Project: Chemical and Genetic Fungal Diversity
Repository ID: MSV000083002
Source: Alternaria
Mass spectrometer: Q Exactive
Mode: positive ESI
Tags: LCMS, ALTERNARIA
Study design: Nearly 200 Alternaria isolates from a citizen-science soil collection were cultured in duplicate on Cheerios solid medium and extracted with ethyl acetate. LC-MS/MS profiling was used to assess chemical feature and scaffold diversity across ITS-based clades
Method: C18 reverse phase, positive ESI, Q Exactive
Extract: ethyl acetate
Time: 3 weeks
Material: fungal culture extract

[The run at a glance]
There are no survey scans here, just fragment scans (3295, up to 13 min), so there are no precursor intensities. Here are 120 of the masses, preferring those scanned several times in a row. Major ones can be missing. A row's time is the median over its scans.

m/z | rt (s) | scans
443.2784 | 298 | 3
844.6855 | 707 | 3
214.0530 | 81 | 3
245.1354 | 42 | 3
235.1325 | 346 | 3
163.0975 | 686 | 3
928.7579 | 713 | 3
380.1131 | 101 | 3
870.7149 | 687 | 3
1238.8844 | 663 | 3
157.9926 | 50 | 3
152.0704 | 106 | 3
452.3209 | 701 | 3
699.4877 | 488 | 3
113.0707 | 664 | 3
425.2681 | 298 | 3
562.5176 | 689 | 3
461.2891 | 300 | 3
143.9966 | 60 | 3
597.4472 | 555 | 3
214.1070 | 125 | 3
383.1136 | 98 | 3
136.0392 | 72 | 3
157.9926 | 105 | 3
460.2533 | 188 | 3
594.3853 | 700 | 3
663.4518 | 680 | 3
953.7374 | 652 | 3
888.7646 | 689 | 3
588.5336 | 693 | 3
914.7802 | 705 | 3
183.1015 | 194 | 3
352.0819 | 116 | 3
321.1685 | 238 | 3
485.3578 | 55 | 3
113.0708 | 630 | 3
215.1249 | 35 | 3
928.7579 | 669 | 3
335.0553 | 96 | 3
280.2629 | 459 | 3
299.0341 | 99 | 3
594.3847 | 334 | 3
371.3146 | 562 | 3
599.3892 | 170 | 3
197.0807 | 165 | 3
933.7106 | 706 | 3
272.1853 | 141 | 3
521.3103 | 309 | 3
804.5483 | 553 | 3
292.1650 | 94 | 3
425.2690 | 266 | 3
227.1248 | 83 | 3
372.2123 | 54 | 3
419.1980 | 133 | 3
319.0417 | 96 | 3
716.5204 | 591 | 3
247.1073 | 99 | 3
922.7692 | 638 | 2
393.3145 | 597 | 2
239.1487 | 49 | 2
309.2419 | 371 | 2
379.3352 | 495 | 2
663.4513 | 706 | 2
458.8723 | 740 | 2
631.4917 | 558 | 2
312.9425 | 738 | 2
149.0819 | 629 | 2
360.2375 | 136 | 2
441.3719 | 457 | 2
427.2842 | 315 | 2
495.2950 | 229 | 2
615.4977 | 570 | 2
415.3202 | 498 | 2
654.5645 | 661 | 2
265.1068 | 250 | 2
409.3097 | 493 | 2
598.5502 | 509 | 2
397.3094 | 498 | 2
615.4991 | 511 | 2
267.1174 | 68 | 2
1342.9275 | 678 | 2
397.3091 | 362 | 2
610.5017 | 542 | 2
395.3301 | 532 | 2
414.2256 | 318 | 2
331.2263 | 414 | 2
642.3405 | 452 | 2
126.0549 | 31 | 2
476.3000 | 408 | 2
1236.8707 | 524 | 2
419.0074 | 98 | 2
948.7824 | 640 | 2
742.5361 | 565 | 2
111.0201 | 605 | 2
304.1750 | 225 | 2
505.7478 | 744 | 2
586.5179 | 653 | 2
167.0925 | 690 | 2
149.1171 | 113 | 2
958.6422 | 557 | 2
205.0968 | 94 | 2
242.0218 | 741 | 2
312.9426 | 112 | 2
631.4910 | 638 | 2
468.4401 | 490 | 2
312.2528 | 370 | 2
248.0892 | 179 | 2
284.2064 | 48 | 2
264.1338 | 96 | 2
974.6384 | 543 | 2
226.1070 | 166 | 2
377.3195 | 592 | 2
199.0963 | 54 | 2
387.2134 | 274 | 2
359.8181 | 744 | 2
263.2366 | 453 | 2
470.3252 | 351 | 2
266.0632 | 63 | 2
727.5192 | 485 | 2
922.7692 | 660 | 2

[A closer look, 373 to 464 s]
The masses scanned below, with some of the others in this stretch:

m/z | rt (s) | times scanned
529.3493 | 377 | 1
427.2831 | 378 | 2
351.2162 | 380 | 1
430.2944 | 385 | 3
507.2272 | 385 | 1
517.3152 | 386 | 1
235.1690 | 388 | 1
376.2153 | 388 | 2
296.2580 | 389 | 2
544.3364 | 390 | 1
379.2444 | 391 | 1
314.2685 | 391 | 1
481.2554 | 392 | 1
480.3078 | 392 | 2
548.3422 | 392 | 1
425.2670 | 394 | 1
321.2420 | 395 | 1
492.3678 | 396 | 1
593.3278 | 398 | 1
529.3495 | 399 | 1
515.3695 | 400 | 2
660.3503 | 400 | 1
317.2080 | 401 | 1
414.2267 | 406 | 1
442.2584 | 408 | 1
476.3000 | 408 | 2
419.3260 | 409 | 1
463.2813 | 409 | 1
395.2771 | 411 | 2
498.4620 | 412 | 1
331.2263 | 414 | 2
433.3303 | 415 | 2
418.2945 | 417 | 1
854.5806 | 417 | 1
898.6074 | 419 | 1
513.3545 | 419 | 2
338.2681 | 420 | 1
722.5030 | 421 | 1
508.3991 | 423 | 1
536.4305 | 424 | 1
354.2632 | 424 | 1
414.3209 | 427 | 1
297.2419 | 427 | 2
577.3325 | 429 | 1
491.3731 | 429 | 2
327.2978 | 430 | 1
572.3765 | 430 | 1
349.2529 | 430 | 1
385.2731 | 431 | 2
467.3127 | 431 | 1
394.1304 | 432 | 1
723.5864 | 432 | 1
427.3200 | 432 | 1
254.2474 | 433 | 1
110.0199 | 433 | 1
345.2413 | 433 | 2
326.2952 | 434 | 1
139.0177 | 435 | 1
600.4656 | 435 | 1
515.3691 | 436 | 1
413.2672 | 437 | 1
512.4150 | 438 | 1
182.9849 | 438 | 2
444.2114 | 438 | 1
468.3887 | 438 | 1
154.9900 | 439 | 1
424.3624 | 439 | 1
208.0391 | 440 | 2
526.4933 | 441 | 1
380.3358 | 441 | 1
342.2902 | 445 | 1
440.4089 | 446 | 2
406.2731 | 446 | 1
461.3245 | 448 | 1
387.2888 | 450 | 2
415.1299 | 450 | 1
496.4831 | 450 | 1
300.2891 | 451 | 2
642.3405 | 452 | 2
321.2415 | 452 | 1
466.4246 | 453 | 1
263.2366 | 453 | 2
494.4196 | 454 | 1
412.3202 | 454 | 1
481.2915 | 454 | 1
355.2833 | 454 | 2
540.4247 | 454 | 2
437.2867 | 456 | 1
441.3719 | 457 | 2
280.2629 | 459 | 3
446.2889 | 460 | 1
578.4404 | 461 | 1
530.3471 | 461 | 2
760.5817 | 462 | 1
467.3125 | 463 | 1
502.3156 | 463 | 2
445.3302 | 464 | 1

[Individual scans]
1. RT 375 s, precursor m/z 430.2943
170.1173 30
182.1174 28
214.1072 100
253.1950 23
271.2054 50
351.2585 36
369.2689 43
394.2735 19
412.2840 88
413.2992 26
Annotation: C26H39NO4, [M+H]+: CCC(C)c1c(O)c(C(=O)C2C3C(C)CC(C)CC3C=CC2C2(C)OC2C)c(O)n1C or an isomer (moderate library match).
Peaks:
  170.1173: C9H16NO2+
  182.1174: C10H16NO2+
  214.1072: C10H16NO4+
  394.2735: C26H36NO2+ loss of 2 H2O
  412.2840: C26H38NO3+ loss of H2O

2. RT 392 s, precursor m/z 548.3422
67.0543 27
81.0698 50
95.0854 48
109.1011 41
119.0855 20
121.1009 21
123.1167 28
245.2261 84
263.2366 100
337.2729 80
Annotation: Likely formula C27H46O10 ([M+NH4]+, ion C27H50NO10+).
Peaks:
  67.0543: C5H7+
  81.0698: C6H9+
  95.0854: C7H11+
  109.1011: C8H13+
  119.0855: C9H11+
  121.1009: C9H13+
  123.1167: C9H15+
  245.2261: C18H29+
  263.2366: C18H31O+
  337.2729: C21H37O3+

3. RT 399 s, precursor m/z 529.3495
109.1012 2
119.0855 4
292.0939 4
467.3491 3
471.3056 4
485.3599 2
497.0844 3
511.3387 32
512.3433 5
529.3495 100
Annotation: Likely formula C30H50O6 ([M+Na]+, ion C30H50NaO6+).
Peaks:
  109.1012: C8H13+
  119.0855: C9H11+
  467.3491: C29H48NaO3+ loss of CH2O3
  485.3599: C29H50NaO4+ loss of CO2
  511.3387: C30H48NaO5+ loss of H2O
  529.3495: precursor

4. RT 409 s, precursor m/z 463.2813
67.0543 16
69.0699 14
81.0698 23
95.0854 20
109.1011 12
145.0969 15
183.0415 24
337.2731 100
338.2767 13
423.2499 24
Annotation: Likely formula C23H43O7P ([M+H]+, ion C23H44O7P+). Likely class: Glycerophospholipids.
Structure candidates for C23H43O7P [M+H]+, most likely first:
  CCCCCC=CCC=CCCCCCCCC(=O)OCC(O)COP(=O)(O)OCC (50%)
  CCCCCC=CCC=CCCCCCCCC(=O)OC(CO)COP(=O)(O)OCC (in silico) (3%)
  other (47%)
Peaks:
  67.0543: C5H7+
  69.0699: C5H9+
  81.0698: C6H9+
  95.0854: C7H11+
  109.1011: C8H13+
  183.0415: C5H12O5P+
  337.2731: C21H37O3+
  423.2499: C20H40O7P+ loss of C3H4

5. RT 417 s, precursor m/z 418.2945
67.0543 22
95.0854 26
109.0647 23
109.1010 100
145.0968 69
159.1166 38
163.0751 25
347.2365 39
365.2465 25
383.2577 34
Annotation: Likely formula C25H36O4 ([M+NH4]+, ion C25H40NO4+).
Structure candidates for C25H36O4 [M+NH4]+, most likely first:
  Ophiobolin A, CC(C)=CC1CC(C)C2(CCC3(C)CC4C(C(=O)CC4(C)O)C(C=O)=CCC32)O1 (10%)
  other (90%)
Peaks:
  67.0543: C5H7+
  95.0854: C7H11+
  109.0647: C7H9O+
  109.1010: C8H13+
  159.1166: C12H15+
  163.0751: C10H11O2+
  347.2365: C25H31O+
  365.2465: C25H33O2+ loss of 2 H2O + NH3
  383.2577: C25H35O3+ loss of H2O + NH3

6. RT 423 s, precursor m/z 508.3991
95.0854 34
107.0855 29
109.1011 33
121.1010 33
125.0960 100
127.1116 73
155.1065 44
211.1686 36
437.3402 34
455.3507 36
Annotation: The ion is C30H54NO5+.
Peaks:
  95.0854: C7H11+
  107.0855: C8H11+
  109.1011: C8H13+
  121.1010: C9H13+
  125.0960: C8H13O+
  127.1116: C8H15O+
  155.1065: C9H15O2+
  211.1686: C13H23O2+
  437.3402: C30H45O2+
  455.3507: C30H47O3+ loss of 2 H2O + NH3

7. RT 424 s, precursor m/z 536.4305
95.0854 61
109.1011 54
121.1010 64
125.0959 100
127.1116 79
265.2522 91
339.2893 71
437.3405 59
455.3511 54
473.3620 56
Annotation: Tentative composition C32H58NO5+.
Peaks:
  95.0854: C7H11+
  109.1011: C8H13+
  121.1010: C9H13+
  125.0959: C8H13O+
  127.1116: C8H15O+
  265.2522: C18H33O+
  339.2893: C21H39O3+
  437.3405: C30H45O2+
  455.3511: C30H47O3+
  473.3620: C30H49O4+

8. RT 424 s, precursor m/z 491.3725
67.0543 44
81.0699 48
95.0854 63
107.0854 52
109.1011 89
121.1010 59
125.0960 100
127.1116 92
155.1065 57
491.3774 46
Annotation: Level 3: related to the [M+H-H2O]+ ion of Panaxatriol, CC1(C)CCCC(C)(C2CCC3(C)C2C(O)CC2C4(C)CCC(O)C(C)(C)C4C(O)CC23C)O1, with +O2 (+31.9898 Da). 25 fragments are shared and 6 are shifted. Ion formula C30H51O5+. Treat the relationship as a lead only.
Peaks:
  67.0543: C5H7+
  81.0699: C6H9+
  95.0854: C7H11+
  107.0854: C8H11+
  109.1011: C8H13+
  121.1010: C9H13+
  127.1116: C8H15O+
  155.1065: C9H15O2+
  491.3774: precursor

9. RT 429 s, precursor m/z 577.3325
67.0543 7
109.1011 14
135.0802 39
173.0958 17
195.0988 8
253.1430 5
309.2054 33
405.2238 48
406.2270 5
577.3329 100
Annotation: Likely formula C30H50O9 ([M+Na]+, ion C30H50NaO9+).
Peaks:
  67.0543: C5H7+
  109.1011: C8H13+
  135.0802: C9H11O+
  173.0958: C12H13O+
  195.0988: C9H16NaO3+
  253.1430: C14H21O4+
  309.2054: C18H29O4+
  405.2238: C21H34NaO6+
  577.3329: precursor

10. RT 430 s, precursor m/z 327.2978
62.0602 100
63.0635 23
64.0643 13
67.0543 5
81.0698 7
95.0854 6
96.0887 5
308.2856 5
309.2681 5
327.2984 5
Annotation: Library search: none. No confident formula. Fragments with one fitting formula: 95.0854 C7H11+, 81.0698 C6H9+, 67.0543 C5H7+, 62.0602 C2H8NO+.

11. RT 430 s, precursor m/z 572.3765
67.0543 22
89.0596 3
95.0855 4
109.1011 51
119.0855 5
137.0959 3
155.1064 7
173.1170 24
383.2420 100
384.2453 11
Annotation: Comes out with scan 9, and together they fit one molecule, C30H50O9, as [M+Na]+ there and [M+NH4]+ here. The ion is then C30H54NO9+.
Peaks:
  67.0543: C5H7+
  109.1011: C8H13+
  119.0855: C9H11+
  155.1064: C9H15O2+
  173.1170: C9H17O3+
  383.2420: C21H35O6+

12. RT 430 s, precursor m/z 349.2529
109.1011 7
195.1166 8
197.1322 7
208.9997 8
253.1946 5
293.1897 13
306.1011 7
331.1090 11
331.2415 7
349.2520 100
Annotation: Tentative composition C25H33O+.
Peaks:
  109.1011: C8H13+
  195.1166: C15H15+
  197.1322: C15H17+
  253.1946: C19H25+ loss of C6H8O
  293.1897: C21H25O+ loss of C4H8
  331.2415: C25H31+ loss of H2O
  349.2520: precursor

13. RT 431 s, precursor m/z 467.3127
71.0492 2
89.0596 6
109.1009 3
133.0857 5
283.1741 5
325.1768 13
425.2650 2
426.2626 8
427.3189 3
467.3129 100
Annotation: Tentative composition C28H44NaO4+.
Peaks:
  71.0492: C4H7O+
  109.1009: C8H13+
  325.1768: C19H26NaO3+
  425.2650: C25H38NaO4+ loss of C3H6
  467.3129: precursor

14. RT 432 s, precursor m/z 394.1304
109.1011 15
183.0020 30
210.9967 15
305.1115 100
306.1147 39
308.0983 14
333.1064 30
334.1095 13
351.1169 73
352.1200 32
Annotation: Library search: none. No confident formula. Fragments with one fitting formula: 109.1011 C8H13+.

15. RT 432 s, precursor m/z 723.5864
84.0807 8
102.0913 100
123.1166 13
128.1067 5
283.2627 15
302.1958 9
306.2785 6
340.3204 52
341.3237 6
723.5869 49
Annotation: Tentative composition C42H79N2O7+. A better scan would help confirm this.
Peaks:
  84.0807: C5H10N+
  102.0913: C5H12NO+
  123.1166: C9H15+
  128.1067: C7H14NO+
  283.2627: C18H35O2+
  302.1958: C15H28NO5+
  306.2785: C20H36NO+
  340.3204: C21H42NO2+
  723.5869: precursor

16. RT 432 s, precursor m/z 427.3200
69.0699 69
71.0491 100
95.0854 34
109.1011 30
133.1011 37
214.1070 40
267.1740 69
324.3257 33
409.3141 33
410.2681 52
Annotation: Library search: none. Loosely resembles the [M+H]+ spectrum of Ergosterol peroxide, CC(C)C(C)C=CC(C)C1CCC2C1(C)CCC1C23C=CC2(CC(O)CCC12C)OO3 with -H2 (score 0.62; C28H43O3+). Tentative formulas, best first: C28H43O3+ 0.51. Assuming C28H43O3+: fragment formulas: 267.1740 C19H23O+, 133.1011 C10H13+, 109.1011 C8H13+, 95.0854 C7H11+, 71.0491 C4H7O+, 69.0699 C5H9+.

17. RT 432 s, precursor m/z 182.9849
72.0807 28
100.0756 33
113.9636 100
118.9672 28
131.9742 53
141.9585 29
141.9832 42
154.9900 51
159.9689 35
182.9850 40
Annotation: Reads as inorganic or metal-containing ion. A better scan would help confirm this.

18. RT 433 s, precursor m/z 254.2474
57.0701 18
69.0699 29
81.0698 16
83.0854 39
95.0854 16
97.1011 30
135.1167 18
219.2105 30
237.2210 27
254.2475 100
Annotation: Likely formula C16H31NO ([M+H]+, ion C16H32NO+).
Peaks:
  57.0701: C4H9+
  69.0699: C5H9+
  81.0698: C6H9+
  83.0854: C6H11+
  95.0854: C7H11+
  97.1011: C7H13+
  135.1167: C10H15+
  219.2105: C16H27+ loss of H2O + NH3
  237.2210: C16H29O+ loss of NH3
  254.2475: precursor

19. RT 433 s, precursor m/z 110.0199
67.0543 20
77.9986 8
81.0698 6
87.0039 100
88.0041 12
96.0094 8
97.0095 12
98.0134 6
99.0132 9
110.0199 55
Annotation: Reads as inorganic or metal-containing ion. A better scan would help confirm this.

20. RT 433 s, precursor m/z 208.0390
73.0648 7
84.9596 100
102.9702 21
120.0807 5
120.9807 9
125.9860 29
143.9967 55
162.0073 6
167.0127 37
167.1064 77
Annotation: Probably not a sample metabolite as such: calcium adduct ion, CaC7H10N3O2+. A better scan would help confirm this.

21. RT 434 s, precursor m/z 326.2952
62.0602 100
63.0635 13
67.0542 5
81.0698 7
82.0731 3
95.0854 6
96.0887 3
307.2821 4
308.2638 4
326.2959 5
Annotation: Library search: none. No confident formula. Fragments with one fitting formula: 95.0854 C7H11+, 81.0698 C6H9+, 67.0542 C5H7+, 62.0602 C2H8NO+.

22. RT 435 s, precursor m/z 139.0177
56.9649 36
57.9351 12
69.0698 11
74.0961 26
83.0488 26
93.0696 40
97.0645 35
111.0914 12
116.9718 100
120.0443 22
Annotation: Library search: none. No confident formula.

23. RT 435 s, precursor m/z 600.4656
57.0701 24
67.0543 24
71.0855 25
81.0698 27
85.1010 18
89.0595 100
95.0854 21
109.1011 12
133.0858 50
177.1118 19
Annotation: Tentative composition C30H66NO10+.
Peaks:
  57.0701: C4H9+
  67.0543: C5H7+
  71.0855: C5H11+
  81.0698: C6H9+
  85.1010: C6H13+
  89.0595: C4H9O2+
  95.0854: C7H11+
  109.1011: C8H13+
  133.0858: C6H13O3+
  177.1118: C8H17O4+

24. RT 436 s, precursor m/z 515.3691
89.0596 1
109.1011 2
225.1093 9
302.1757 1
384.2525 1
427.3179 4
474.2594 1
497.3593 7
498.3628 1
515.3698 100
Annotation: Tentative composition C30H52NaO5+. A better scan would help confirm this.
Structure candidates for C30H52O5 [M+Na]+, most likely first:
  Teurilene, CC(C)=CCCC(C)(O)C1CCC(C)(C2CCC(C3(C)CCC(C(C)(O)CCC=C(C)C)O3)O2)O1 (8%)
  CC(C)=CCCC(C)=CCCC(C)(O)C1CCC(C2(C)CCC(C3(C)CCC(C(C)(C)O)O3)O2)O1 (3%)
  other (89%)
Peaks:
  109.1011: C8H13+
  225.1093: C10H18NaO4+
  427.3179: C26H44NaO3+ loss of C4H8O2
  497.3593: C30H50NaO4+ loss of H2O
  515.3698: precursor

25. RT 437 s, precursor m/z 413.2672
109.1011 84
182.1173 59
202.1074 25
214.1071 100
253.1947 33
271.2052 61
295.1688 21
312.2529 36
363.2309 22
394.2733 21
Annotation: Tentative composition C26H37O4+. This ion alone may not settle the call.
Peaks:
  109.1011: C8H13+
  253.1947: C19H25+
  271.2052: C19H27O+
  295.1688: C20H23O2+
  363.2309: C25H31O2+

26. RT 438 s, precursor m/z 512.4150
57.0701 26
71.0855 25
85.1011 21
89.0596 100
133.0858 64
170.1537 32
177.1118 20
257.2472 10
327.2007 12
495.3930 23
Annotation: The ion is C26H58NO8+.
Peaks:
  57.0701: C4H9+
  71.0855: C5H11+
  85.1011: C6H13+
  89.0596: C4H9O2+
  133.0858: C6H13O3+
  170.1537: C10H20NO+
  177.1118: C8H17O4+
  257.2472: C16H33O2+
  327.2007: C14H31O8+

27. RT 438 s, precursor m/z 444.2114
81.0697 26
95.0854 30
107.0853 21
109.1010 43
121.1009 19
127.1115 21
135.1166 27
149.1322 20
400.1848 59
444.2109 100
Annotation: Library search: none. Tentative formulas, best first: C23H30N3O6+ 0.17. Fragments with one fitting formula: 149.1322 C11H17+, 135.1166 C10H15+, 127.1115 C8H15O+, 121.1009 C9H13+, 109.1010 C8H13+, 107.0853 C8H11+, 95.0854 C7H11+, 81.0697 C6H9+.

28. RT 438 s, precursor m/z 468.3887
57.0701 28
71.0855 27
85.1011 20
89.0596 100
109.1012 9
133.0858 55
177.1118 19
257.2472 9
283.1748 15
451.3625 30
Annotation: [M+NH4]+ of C24H50O7; a weak lead is Hexaethylene glycol monododecyl ether, CCCCCCCCCCCCOCCOCCOCCOCCOCCOCCO or something close to it.
Peaks:
  57.0701: C4H9+
  71.0855: C5H11+
  85.1011: C6H13+
  109.1012: C8H13+
  257.2472: C16H33O2+
  283.1748: C12H27O7+
  451.3625: C24H51O7+ loss of NH3

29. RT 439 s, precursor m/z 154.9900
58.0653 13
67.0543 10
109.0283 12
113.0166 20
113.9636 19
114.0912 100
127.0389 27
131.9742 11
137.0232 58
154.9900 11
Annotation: Probably not a sample metabolite as such: iron adduct ion, FeC4H7N2O+. A better scan would help confirm this.

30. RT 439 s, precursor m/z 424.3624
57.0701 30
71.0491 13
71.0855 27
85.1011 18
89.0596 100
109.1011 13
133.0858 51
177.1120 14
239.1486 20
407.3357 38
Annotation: [M+NH4]+ of C22H46O6; a weak lead is Laureth-5, CCCCCCCCCCCCOCCOCCOCCOCCOCCO or something close to it. Likely class: Organooxygen compounds.
Peaks:
  57.0701: C4H9+
  71.0491: C4H7O+
  71.0855: C5H11+
  85.1011: C6H13+
  109.1011: C8H13+
  239.1486: C10H23O6+
  407.3357: C22H47O6+ loss of NH3

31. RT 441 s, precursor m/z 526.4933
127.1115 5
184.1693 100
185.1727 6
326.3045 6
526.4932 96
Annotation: Likely formula C31H63N3O3 ([M+H]+, ion C31H64N3O3+).
Structure candidates for C31H63N3O3 [M+H]+, most likely first:
  CCCCCCCC(=O)NCCCNCCCCNC(=O)CCCCCCCCCCCCCCCO (in silico) (6%)
  CCCCCCCCCCCCCC(O)CC(=O)NCCCCNCCCNC(=O)CCCCCCC (in silico) (4%)
  other (90%)
Peaks:
  127.1115: C8H15O+
  184.1693: C11H22NO+
  326.3045: C20H40NO2+
  526.4932: precursor

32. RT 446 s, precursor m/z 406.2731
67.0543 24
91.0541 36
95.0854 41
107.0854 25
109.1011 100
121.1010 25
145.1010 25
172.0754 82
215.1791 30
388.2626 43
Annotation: Formula only (level 4): ion C27H36NO2+; adduct uncertain.
Peaks:
  67.0543: C5H7+
  91.0541: C7H7+
  95.0854: C7H11+
  107.0854: C8H11+
  109.1011: C8H13+
  121.1010: C9H13+
  145.1010: C11H13+
  172.0754: C11H10NO+
  215.1791: C16H23+
  388.2626: C27H34NO+ loss of H2O

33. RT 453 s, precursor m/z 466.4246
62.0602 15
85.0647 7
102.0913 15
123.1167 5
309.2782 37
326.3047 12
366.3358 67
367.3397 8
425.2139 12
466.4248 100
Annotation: Likely formula C29H55NO3 ([M+H]+, ion C29H56NO3+).
Structure candidates for C29H55NO3 [M+H]+, most likely first:
  CCCCCCCCC=CCCCCCCCC(=O)OCCN1C(C)(C)CC(O)CC1(C)C (in silico) (18%)
  other (82%)
Peaks:
  62.0602: C2H8NO+
  85.0647: C5H9O+
  102.0913: C5H12NO+
  123.1167: C9H15+
  309.2782: C20H37O2+
  326.3047: C20H40NO2+
  366.3358: C23H44NO2+
  466.4248: precursor

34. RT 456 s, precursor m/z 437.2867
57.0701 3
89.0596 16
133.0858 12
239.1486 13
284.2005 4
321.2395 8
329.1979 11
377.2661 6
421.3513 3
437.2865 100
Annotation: Likely formula C23H42O6 ([M+Na]+, ion C23H42NaO6+).
Peaks:
  57.0701: C4H9+
  239.1486: C10H23O6+
  321.2395: C18H34NaO3+
  377.2661: C21H38NaO4+ loss of C2H4O2
  437.2865: precursor

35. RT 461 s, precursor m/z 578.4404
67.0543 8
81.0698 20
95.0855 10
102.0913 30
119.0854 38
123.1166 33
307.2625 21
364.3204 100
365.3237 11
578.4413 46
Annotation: Tentative composition C34H60NO6+.
Peaks:
  67.0543: C5H7+
  81.0698: C6H9+
  95.0855: C7H11+
  102.0913: C5H12NO+
  119.0854: C9H11+
  123.1166: C9H15+
  307.2625: C20H35O2+
  364.3204: C23H42NO2+
  578.4413: precursor

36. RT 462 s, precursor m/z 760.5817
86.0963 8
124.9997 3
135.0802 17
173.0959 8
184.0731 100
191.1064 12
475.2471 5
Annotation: Lipid: PC 34:1 (C42H82NO8P, [M+H]+).
Peaks:
  86.0963: C5H12N+
  135.0802: C9H11O+
  173.0959: C12H13O+
  184.0731: C5H15NO4P+
  191.1064: C12H15O2+

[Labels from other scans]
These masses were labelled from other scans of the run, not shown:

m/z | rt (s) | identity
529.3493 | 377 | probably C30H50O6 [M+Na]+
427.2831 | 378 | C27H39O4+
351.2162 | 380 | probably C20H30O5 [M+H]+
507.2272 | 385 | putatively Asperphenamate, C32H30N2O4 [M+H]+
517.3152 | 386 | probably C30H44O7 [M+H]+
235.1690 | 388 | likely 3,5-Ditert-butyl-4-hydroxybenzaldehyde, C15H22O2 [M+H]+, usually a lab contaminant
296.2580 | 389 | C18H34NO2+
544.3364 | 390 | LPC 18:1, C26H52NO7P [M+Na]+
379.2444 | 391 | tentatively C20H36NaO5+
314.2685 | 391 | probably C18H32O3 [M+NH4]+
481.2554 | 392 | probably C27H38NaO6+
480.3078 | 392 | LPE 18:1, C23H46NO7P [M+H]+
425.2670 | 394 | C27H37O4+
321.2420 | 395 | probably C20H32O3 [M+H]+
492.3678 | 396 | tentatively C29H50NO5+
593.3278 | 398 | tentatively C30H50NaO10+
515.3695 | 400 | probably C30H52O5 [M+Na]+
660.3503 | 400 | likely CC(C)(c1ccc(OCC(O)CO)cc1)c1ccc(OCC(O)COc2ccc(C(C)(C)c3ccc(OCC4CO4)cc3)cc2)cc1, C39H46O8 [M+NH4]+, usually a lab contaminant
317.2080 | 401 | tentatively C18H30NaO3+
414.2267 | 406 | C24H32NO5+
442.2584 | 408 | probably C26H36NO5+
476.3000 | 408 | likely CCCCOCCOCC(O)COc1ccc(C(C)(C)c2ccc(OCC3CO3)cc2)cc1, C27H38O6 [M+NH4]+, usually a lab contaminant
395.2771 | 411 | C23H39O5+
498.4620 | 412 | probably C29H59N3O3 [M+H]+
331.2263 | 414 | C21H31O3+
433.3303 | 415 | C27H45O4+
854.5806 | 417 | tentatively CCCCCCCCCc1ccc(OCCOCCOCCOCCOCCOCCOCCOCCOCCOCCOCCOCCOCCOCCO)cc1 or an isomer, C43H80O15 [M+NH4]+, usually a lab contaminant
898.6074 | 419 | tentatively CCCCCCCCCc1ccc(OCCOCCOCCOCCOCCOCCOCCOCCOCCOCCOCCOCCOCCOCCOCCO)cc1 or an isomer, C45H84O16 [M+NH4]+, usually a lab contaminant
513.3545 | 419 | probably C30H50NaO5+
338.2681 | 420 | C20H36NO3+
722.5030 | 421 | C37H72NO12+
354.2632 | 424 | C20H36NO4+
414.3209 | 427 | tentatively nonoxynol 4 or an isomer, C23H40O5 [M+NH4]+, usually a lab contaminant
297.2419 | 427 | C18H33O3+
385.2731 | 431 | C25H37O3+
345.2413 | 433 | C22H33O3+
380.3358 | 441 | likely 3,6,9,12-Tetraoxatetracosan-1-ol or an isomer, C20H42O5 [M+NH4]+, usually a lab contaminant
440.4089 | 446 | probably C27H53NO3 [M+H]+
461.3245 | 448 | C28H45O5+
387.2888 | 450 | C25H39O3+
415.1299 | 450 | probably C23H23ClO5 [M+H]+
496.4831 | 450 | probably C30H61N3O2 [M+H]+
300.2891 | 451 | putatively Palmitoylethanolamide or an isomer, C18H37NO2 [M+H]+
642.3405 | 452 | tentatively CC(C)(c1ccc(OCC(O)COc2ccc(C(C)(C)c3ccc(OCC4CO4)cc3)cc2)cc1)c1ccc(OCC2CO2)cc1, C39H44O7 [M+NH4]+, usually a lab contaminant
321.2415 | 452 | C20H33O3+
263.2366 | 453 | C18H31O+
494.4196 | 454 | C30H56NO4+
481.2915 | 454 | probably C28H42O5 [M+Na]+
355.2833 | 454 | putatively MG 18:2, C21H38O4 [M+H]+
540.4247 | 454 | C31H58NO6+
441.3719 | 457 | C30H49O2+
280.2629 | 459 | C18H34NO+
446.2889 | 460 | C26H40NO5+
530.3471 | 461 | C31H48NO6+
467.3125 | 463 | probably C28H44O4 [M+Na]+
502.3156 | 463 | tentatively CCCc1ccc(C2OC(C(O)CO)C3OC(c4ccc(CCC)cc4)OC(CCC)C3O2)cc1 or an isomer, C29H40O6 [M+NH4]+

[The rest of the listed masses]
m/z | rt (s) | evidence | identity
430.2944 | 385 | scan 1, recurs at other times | tentatively CCC(C)c1c(O)c(C(=O)C2C3C(C)CC(C)CC3C=CC2C2(C)OC2C)c(O)n1C or an isomer, C26H39NO4 [M+H]+ (perhaps background, or a peak's tail)
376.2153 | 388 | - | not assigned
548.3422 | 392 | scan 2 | probably C27H46O10 [M+NH4]+
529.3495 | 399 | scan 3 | probably C30H50O6 [M+Na]+
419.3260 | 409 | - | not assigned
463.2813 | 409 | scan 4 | probably C23H43O7P [M+H]+
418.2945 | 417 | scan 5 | probably C25H36O4 [M+NH4]+
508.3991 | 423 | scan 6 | C30H54NO5+
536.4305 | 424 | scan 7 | tentatively C32H58NO5+
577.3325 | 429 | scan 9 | probably C30H50O9 [M+Na]+
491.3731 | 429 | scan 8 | C30H51O5+
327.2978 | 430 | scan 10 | not assigned
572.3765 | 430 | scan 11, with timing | probably [M+NH4]+ of the molecule that gives 577.3325 (C30H50O9)
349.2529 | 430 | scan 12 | tentatively C25H33O+
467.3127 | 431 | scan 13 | tentatively C28H44NaO4+
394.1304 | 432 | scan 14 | not assigned
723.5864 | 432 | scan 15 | tentatively C42H79N2O7+
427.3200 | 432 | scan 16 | not assigned
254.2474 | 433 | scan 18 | probably C16H31NO [M+H]+
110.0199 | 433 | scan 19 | probably an inorganic or metal-containing ion
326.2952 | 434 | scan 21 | not assigned
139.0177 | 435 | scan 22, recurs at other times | not assigned (perhaps background, or a peak's tail)
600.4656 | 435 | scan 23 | tentatively C30H66NO10+
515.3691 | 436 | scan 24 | tentatively C30H52NaO5+
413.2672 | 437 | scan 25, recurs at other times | tentatively C26H37O4+ (perhaps background, or a peak's tail)
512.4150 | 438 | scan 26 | C26H58NO8+
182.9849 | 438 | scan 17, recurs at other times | probably an inorganic or metal-containing ion (perhaps background, or a peak's tail)
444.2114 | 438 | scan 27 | not assigned
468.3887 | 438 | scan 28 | tentatively Hexaethylene glycol monododecyl ether or an isomer, C24H50O7 [M+NH4]+, usually a lab contaminant
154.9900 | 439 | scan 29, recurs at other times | probably an iron adduct ion (perhaps background, or a peak's tail)
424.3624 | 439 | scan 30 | tentatively Laureth-5 or an isomer, C22H46O6 [M+NH4]+, usually a lab contaminant
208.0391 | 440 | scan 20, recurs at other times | probably a calcium adduct ion (perhaps background, or a peak's tail)
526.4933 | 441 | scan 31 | probably C31H63N3O3 [M+H]+
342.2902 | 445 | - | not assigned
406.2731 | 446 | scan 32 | C27H36NO2+
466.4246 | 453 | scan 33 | probably C29H55NO3 [M+H]+
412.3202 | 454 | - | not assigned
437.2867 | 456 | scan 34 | probably C23H42O6 [M+Na]+
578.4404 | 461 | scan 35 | tentatively C34H60NO6+
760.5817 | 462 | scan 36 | PC 34:1, C42H82NO8P [M+H]+
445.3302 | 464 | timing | probably [M+H]+ of the molecule that gives 467.3125 (C28H44O4)

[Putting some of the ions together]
- At 429 s, 2 masses probably come from one molecule, C30H50O9: 577.3325 [M+Na]+ and 572.3765 [M+NH4]+.
- At 463 s, 2 masses probably come from one molecule, C28H44O4: 467.3125 [M+Na]+ and 445.3302 [M+H]+.